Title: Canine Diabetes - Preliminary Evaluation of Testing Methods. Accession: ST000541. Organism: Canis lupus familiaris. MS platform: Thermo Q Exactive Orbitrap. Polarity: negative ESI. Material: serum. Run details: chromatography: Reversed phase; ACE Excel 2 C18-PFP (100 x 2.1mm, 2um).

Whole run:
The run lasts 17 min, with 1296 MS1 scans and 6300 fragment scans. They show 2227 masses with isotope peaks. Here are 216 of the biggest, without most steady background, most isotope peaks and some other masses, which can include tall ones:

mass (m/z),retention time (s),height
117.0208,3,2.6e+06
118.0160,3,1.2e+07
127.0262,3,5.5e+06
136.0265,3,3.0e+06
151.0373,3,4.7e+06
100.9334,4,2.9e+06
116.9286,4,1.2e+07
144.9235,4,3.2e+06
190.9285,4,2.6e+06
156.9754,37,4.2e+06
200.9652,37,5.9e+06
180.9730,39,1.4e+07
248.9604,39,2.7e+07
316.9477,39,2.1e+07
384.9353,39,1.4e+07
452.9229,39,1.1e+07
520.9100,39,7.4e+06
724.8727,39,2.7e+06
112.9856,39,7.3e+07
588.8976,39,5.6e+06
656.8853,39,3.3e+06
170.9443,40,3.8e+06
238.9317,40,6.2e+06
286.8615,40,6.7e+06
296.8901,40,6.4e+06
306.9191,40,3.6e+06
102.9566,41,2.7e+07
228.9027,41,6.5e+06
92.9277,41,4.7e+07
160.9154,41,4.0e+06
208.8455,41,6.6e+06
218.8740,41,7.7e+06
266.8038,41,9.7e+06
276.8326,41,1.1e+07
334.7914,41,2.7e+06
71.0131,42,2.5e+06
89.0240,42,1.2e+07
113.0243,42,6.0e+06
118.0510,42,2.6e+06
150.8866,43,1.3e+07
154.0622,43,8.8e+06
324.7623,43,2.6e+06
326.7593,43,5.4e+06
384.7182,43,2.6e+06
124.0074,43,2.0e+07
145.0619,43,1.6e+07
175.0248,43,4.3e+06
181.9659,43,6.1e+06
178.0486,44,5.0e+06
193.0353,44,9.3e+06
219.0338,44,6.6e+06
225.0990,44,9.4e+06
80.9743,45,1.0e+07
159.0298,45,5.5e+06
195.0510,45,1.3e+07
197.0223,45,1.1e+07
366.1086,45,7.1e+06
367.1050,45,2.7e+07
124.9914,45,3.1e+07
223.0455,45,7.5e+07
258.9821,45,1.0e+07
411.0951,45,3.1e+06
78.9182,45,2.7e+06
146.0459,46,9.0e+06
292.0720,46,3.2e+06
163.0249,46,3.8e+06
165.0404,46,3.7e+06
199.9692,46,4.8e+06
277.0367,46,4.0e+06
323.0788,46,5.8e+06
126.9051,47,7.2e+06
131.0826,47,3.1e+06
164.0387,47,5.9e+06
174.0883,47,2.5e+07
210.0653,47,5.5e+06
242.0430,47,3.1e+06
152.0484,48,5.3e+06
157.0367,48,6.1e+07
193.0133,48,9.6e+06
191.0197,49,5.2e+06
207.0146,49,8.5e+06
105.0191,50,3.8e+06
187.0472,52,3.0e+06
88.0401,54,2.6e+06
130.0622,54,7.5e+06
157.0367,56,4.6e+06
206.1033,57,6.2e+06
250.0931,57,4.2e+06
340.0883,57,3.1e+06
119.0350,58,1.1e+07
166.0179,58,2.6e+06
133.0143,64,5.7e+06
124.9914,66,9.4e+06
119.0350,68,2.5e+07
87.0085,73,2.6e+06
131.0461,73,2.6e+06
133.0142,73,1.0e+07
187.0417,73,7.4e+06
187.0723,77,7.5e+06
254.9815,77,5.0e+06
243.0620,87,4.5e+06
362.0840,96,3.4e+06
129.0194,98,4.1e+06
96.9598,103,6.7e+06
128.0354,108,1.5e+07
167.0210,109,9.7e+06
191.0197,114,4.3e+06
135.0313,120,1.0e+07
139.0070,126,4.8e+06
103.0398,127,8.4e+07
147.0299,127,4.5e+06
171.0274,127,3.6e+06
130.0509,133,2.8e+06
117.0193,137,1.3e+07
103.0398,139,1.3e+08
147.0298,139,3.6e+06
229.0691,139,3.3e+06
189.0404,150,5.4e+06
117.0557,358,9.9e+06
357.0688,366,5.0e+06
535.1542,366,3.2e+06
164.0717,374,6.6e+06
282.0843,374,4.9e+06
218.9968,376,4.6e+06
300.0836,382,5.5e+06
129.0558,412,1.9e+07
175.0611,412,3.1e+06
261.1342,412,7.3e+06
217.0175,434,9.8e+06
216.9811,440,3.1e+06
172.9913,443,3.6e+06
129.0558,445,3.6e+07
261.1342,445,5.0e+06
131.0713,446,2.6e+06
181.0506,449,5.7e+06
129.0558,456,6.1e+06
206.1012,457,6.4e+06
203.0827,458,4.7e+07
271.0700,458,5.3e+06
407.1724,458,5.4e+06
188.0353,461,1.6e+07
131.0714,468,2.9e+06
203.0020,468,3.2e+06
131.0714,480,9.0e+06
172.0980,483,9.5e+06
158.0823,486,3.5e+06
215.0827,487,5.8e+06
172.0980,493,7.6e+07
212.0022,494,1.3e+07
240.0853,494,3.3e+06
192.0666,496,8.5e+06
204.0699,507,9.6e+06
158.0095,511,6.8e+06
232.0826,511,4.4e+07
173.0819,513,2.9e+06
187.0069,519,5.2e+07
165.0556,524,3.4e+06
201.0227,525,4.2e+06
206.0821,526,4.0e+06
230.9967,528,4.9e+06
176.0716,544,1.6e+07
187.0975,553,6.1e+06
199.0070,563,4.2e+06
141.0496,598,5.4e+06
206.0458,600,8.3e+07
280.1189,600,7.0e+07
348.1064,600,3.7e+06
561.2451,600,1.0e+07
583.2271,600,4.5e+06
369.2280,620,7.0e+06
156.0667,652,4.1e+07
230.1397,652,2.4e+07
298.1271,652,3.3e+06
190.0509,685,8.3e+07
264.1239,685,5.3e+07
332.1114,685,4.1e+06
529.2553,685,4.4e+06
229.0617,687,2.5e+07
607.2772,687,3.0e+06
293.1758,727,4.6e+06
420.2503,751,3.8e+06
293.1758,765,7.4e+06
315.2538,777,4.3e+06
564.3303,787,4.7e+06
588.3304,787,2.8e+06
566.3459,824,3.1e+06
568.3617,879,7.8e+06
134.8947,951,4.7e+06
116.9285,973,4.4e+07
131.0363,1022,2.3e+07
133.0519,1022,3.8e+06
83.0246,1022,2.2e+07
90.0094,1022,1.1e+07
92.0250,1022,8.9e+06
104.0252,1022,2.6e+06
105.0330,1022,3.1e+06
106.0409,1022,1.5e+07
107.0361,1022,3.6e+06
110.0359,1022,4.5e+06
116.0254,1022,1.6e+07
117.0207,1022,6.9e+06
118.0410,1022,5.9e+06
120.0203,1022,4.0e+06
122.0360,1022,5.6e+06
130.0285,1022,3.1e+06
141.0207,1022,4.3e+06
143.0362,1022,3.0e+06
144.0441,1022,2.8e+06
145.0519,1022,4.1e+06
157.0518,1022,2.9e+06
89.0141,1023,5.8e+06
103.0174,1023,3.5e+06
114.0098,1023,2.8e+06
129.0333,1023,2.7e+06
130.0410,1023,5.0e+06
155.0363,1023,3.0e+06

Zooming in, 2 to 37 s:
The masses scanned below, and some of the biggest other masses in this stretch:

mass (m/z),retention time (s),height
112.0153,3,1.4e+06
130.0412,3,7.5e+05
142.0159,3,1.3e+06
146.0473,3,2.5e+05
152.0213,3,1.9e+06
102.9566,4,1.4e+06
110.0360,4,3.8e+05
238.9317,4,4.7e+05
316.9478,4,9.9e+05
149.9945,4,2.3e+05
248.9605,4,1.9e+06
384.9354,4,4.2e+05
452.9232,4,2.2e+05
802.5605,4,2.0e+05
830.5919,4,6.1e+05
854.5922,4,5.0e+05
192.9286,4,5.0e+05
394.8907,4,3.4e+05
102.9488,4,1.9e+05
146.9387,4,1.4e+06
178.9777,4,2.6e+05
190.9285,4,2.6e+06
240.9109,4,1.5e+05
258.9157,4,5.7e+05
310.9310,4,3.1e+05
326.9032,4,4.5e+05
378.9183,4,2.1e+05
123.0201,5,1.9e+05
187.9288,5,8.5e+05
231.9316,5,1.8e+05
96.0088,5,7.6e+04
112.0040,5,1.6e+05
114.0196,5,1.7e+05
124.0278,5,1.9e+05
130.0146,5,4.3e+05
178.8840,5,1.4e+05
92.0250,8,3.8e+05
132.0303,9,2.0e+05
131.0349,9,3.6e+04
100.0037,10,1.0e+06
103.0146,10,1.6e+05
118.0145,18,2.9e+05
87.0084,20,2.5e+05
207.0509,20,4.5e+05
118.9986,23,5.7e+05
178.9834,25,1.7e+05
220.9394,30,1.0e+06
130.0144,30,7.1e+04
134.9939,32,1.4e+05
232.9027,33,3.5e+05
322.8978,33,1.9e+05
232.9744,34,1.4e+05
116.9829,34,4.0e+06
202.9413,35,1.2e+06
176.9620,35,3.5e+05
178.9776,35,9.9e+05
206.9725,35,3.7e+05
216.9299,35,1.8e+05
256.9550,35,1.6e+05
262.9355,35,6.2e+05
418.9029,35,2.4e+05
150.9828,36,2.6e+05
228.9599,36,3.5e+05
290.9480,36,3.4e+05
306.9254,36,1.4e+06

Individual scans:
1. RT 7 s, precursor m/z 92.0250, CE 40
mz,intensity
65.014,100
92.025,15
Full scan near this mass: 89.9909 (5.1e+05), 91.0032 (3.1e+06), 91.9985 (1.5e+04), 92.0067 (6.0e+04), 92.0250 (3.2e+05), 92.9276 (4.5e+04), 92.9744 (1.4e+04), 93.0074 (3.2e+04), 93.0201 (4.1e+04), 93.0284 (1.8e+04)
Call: Likely formula C4H3N3 ([M-H]-, ion C4H2N3-). (p = 0.99).
Peak formulas, by exact mass:
  65.014 C3HN2-
  92.025 C4H2N3- precursor
Structure candidates for C4H3N3 [M-H]-, most likely first:
  29% 2-(aminomethylidene)propanedinitrile, N#CC(C#N)=CN
  5% 2-aminobut-2-enedinitrile, N#CC=C(N)C#N
  4% 1H-pyrazole-4-carbonitrile, N#Cc1cn[nH]c1
  62% other

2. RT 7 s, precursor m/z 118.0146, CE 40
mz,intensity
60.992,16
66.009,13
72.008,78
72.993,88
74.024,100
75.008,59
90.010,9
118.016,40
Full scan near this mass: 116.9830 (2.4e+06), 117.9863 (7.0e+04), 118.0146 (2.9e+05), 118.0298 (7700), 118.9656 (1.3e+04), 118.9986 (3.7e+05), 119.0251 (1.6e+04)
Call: Ion formula C3H4NO4-; adduct and structure open. (p = 1.00).
Peak formulas, by exact mass:
  60.992 CHO3-
  72.008 C2H2NO2-
  72.993 C2HO3-
  74.024 C2H4NO2-
  75.008 C2H3O3-
  118.016 C3H4NO4- precursor

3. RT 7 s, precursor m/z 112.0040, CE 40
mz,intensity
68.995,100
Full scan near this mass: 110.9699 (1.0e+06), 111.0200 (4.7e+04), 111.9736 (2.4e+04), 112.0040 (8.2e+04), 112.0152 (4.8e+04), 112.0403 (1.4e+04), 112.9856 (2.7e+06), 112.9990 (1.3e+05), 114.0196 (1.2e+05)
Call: Ion formula C4H2NO3-; adduct and structure open. This scan alone may not settle the call. Much of the strong signal is not assigned to this ion. The spectrum may be mixed.

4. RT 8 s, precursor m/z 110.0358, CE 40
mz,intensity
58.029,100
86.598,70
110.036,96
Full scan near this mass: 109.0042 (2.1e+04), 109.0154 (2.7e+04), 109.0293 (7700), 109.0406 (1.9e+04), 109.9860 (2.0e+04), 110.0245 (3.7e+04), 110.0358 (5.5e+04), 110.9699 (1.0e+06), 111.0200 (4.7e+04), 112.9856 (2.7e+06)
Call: Ion formula C4H4N3O-; adduct and structure open. This scan alone may not settle the call. The spectrum may be mixed.

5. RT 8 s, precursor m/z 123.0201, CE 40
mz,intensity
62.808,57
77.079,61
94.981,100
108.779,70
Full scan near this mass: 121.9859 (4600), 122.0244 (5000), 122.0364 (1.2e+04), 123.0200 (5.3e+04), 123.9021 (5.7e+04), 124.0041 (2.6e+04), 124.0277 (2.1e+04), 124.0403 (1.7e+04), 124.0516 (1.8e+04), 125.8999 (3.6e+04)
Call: Ion formula C5H3N2O2-; adduct and structure open. This scan alone may not settle the call. Much of the strong signal is not assigned to this ion.

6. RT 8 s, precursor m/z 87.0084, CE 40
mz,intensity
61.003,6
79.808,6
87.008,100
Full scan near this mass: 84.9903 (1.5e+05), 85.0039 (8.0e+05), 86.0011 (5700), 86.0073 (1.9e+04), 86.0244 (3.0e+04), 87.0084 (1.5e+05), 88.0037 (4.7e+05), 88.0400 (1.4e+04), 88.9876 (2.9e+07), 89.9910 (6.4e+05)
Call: Best ion formula, uncertain: C3H3O3-. Another ion of the same compound would help confirm this.

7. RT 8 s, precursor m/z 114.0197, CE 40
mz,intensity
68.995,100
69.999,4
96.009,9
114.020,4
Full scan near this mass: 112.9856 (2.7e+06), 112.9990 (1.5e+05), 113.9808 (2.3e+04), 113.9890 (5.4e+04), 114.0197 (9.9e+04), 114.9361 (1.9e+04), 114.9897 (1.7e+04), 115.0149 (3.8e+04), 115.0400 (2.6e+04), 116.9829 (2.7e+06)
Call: Likely formula C4H5NO3 ([M-H]-, ion C4H4NO3-). Much of the strong signal is not assigned to this ion.

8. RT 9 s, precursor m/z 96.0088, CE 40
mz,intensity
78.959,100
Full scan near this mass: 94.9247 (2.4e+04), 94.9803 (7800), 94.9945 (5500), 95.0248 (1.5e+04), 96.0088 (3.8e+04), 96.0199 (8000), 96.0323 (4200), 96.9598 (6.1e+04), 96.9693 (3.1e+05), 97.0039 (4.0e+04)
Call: Likely inorganic or metal-containing ion. (p = 0.80)

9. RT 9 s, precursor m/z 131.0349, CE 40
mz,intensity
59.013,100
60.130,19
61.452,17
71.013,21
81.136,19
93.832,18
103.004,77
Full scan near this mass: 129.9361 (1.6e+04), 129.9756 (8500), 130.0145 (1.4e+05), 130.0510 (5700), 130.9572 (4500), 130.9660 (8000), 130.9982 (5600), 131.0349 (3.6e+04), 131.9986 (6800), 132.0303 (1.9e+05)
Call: Ion formula C5H7O4-; adduct and structure open. (p = 1.00).
Peak formulas, by exact mass:
  59.013 C2H3O2-
  71.013 C3H3O2-
  103.004 C3H3O4-

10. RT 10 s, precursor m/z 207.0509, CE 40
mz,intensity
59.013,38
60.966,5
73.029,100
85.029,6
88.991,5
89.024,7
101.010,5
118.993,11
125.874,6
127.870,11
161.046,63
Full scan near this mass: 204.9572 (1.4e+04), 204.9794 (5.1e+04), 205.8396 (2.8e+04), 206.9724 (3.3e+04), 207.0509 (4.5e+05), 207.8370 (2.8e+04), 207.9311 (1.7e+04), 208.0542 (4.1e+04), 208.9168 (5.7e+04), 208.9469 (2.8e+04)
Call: Ion formula C7H11O7-; adduct and structure open. (p = 1.00).
Peak formulas, by exact mass:
  59.013 C2H3O2-
  73.029 C3H5O2-
  85.029 C4H5O2-
  89.024 C3H5O3-
  161.046 C6H9O5-

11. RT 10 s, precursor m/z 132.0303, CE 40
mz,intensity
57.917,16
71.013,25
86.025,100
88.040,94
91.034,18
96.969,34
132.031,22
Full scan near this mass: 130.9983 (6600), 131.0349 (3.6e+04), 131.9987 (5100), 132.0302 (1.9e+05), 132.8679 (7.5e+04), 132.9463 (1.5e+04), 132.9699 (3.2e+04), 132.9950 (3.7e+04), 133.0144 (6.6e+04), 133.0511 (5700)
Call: Ion formula C4H6NO4-; adduct and structure open. (p = 1.00).
Peak formulas, by exact mass:
  71.013 C3H3O2-
  86.025 C3H4NO2-
  88.040 C3H6NO2-
  132.031 C4H6NO4- precursor

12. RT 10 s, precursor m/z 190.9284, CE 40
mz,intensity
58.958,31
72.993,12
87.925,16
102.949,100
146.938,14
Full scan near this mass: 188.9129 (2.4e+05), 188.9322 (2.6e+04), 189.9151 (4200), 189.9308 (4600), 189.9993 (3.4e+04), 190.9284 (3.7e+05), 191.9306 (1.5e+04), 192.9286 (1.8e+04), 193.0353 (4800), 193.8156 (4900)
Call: Likely inorganic or metal-containing ion. (p = 0.80)

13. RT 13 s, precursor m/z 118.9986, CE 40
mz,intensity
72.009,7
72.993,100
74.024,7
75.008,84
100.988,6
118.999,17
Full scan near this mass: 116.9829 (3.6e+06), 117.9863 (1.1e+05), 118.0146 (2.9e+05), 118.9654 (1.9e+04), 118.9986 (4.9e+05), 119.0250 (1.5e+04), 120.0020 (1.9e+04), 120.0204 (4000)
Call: Ion formula C3H3O5-; adduct and structure open. (p = 1.00).
Peak formulas, by exact mass:
  72.993 C2HO3-
  75.008 C2H3O3-
  100.988 C3HO4-
  118.999 C3H3O5- precursor

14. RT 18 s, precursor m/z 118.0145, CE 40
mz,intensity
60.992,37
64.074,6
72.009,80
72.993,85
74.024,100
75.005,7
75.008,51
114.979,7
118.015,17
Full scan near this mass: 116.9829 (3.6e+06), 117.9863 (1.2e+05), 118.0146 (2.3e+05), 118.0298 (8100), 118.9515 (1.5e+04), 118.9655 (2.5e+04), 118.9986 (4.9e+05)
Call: Ion formula C3H4NO4-; adduct and structure open. (p = 1.00).
Peak formulas, by exact mass:
  60.992 CHO3-
  72.009 C2H2NO2-
  72.993 C2HO3-
  74.024 C2H4NO2-
  75.008 C2H3O3-
  118.015 C3H4NO4- precursor

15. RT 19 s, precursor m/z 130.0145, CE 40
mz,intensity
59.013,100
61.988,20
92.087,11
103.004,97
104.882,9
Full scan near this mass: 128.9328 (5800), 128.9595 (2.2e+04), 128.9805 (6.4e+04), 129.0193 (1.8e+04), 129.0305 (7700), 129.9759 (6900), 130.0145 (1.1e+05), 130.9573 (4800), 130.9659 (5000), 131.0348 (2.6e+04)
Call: Ion formula C4H4NO4-; adduct and structure open. (p = 0.98).
Peak formulas, by exact mass:
  59.013 C2H3O2-
  103.004 C3H3O4-

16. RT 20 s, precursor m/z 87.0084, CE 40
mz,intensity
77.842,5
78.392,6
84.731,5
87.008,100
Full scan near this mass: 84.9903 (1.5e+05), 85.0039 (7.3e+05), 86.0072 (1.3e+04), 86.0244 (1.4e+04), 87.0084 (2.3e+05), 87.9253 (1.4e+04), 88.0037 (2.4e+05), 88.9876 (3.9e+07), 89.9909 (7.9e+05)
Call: Best ion formula, uncertain: C3H3O3-. Another ion of the same compound would help confirm this.

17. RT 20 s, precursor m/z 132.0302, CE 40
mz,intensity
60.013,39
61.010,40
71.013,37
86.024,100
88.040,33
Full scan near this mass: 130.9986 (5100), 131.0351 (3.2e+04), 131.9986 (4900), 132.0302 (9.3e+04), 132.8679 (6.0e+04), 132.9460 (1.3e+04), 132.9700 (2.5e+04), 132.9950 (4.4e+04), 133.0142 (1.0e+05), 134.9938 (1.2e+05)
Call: Ion formula C4H6NO4-; adduct and structure open. (p = 0.99).
Peak formulas, by exact mass:
  71.013 C3H3O2-
  86.024 C3H4NO2-
  88.040 C3H6NO2-

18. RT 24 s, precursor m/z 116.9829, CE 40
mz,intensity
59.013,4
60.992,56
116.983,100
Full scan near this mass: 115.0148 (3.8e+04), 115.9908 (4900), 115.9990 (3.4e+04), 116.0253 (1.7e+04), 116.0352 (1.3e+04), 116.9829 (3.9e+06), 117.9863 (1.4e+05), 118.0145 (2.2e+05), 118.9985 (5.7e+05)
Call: Likely formula C3H2O5 ([M-H]-, ion C3HO5-). (p = 0.99).
Peak formulas, by exact mass:
  60.992 CHO3-
  116.983 C3HO5- precursor
Structure candidates for C3H2O5 [M-H]-, most likely first:
  16% carboxy 2-oxoacetate, O=CC(=O)OC(=O)O
  11% O=C1OC(=O)C(O)O1 (in silico)
  3% 1,2,6,7-tetraoxaspiro[2.4]heptan-4-one, O=C1COOC12OO2
  3% Mesoxalic acid, O=C(O)C(=O)C(=O)O
  67% other

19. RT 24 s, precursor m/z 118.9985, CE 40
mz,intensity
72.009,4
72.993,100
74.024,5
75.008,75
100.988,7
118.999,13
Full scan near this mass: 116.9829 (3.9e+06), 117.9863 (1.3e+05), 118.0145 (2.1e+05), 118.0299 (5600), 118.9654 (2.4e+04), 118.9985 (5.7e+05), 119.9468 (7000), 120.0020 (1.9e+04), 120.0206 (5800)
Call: Ion formula C3H3O5-; adduct and structure open. (p = 1.00).
Peak formulas, by exact mass:
  72.993 C2HO3-
  75.008 C2H3O3-
  100.988 C3HO4-
  118.999 C3H3O5- precursor

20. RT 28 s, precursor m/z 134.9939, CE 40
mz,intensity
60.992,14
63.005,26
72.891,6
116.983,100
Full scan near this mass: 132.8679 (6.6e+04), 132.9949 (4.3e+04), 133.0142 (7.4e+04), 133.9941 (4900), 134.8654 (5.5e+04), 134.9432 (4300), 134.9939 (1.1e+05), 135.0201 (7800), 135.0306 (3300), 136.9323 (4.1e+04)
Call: Best ion formula, uncertain: C3H3O6-. Another ion of the same compound would help confirm this. (p = 0.76).
Peak formulas, by exact mass:
  60.992 CHO3-
  116.983 C3HO5-

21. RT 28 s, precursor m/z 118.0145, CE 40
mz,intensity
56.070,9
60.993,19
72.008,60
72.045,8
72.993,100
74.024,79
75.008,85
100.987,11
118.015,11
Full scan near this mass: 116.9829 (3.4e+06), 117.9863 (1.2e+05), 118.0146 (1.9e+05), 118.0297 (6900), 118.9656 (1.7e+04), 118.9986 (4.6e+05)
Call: Ion formula C3H4NO4-; adduct and structure open. (p = 1.00).
Peak formulas, by exact mass:
  60.993 CHO3-
  72.008 C2H2NO2-
  72.993 C2HO3-
  74.024 C2H4NO2-
  75.008 C2H3O3-
  100.987 C3HO4-
  118.015 C3H4NO4- precursor

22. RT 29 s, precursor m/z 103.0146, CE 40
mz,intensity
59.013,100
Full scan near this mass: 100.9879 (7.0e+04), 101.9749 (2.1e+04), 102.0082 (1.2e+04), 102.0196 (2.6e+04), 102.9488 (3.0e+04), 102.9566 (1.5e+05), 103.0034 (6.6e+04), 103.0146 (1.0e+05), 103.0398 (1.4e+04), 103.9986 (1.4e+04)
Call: Ion formula C2H3N2O3-; adduct and structure open. Another ion of the same compound would help confirm this. The spectrum may be mixed.

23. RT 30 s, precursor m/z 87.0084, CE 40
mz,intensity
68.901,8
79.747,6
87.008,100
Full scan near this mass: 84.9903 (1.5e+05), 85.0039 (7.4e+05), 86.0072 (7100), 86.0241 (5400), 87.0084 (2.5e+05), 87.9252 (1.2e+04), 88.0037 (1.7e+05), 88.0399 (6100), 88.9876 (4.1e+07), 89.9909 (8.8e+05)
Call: Best ion formula, uncertain: C3H3O3-. Another ion of the same compound would help confirm this.

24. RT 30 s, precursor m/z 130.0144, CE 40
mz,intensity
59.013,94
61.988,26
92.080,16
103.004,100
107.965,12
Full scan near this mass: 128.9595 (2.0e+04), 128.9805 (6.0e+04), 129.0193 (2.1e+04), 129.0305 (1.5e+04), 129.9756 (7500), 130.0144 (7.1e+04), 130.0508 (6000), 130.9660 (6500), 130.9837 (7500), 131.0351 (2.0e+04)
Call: Ion formula C4H4NO4-; adduct and structure open. (p = 0.98).
Peak formulas, by exact mass:
  59.013 C2H3O2-
  103.004 C3H3O4-

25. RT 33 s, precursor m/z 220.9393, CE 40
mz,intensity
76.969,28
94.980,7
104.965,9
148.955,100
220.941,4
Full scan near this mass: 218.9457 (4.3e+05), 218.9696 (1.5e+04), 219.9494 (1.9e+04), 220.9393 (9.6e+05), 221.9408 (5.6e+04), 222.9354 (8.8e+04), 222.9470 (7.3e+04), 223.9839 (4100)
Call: Likely inorganic or metal-containing ion. (p = 0.80)

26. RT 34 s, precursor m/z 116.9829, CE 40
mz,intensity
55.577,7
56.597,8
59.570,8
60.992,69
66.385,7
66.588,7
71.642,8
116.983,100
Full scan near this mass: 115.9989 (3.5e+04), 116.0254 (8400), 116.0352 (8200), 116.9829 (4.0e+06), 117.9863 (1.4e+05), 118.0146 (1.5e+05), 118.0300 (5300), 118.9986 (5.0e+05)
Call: Ion formula C3HO5-; adduct and structure open. (p = 0.98). Class: Carboxylic acids and derivatives. This scan alone may not settle the call.
Peak formulas, by exact mass:
  60.992 CHO3-
  116.983 C3HO5- precursor
Structure candidates for C3H2O5 [M-H]-, most likely first:
  16% Mesoxalic acid, O=C(O)C(=O)C(=O)O
  84% other

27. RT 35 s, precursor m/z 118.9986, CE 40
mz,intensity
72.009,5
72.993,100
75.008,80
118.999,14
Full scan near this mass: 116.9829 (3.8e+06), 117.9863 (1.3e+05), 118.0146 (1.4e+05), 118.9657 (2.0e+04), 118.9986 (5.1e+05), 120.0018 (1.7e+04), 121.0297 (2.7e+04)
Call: Ion formula C3H3O5-; adduct and structure open. (p = 1.00).
Peak formulas, by exact mass:
  72.993 C2HO3-
  75.008 C2H3O3-
  118.999 C3H3O5- precursor

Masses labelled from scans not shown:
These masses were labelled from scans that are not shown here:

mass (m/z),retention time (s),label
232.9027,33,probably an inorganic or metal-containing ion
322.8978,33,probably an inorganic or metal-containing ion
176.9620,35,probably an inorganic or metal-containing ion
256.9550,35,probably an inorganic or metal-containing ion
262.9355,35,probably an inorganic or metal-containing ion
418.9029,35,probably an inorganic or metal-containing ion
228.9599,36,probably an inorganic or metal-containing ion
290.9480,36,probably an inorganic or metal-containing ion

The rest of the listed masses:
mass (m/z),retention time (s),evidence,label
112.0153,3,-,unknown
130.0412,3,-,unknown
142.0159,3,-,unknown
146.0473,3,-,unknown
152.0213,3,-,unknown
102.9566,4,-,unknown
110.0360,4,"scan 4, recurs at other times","probably C4H4N3O- (the spectrum may be mixed) (perhaps background, or a peak's tail)"
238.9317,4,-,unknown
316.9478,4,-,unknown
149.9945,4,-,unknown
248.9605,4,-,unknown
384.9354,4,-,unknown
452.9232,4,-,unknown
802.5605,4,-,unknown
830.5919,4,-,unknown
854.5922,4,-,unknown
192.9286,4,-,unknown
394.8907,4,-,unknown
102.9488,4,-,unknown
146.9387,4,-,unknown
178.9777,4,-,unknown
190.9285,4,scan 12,probably an inorganic or metal-containing ion
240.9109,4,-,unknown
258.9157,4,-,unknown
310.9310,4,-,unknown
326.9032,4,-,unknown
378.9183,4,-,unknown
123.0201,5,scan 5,probably C5H3N2O2- (the spectrum may be mixed)
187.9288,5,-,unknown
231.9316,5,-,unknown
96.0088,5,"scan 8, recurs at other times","probably an inorganic or metal-containing ion (perhaps background, or a peak's tail)"
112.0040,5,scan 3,probably C4H2NO3- (the spectrum may be mixed)
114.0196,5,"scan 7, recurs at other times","probably C4H5NO3 [M-H]- (the spectrum may be mixed) (perhaps background, or a peak's tail)"
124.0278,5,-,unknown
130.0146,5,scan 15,C4H4NO4-
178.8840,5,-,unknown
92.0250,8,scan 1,probably C4H3N3 [M-H]-
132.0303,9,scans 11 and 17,C4H6NO4-
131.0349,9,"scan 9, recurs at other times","C5H7O4- (perhaps background, or a peak's tail)"
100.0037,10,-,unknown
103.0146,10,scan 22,probably C2H3N2O3- (the spectrum may be mixed)
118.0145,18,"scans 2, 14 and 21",C3H4NO4-
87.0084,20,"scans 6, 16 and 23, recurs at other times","tentatively C3H3O3- (perhaps background, or a peak's tail)"
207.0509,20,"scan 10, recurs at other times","C7H11O7- (perhaps background, or a peak's tail)"
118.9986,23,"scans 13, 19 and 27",C3H3O5-
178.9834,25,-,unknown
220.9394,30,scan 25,probably an inorganic or metal-containing ion
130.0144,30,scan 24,C4H4NO4-
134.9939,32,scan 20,tentatively C3H3O6-
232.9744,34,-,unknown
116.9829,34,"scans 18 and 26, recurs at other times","probably C3H2O5 [M-H]- (perhaps background, or a peak's tail)"
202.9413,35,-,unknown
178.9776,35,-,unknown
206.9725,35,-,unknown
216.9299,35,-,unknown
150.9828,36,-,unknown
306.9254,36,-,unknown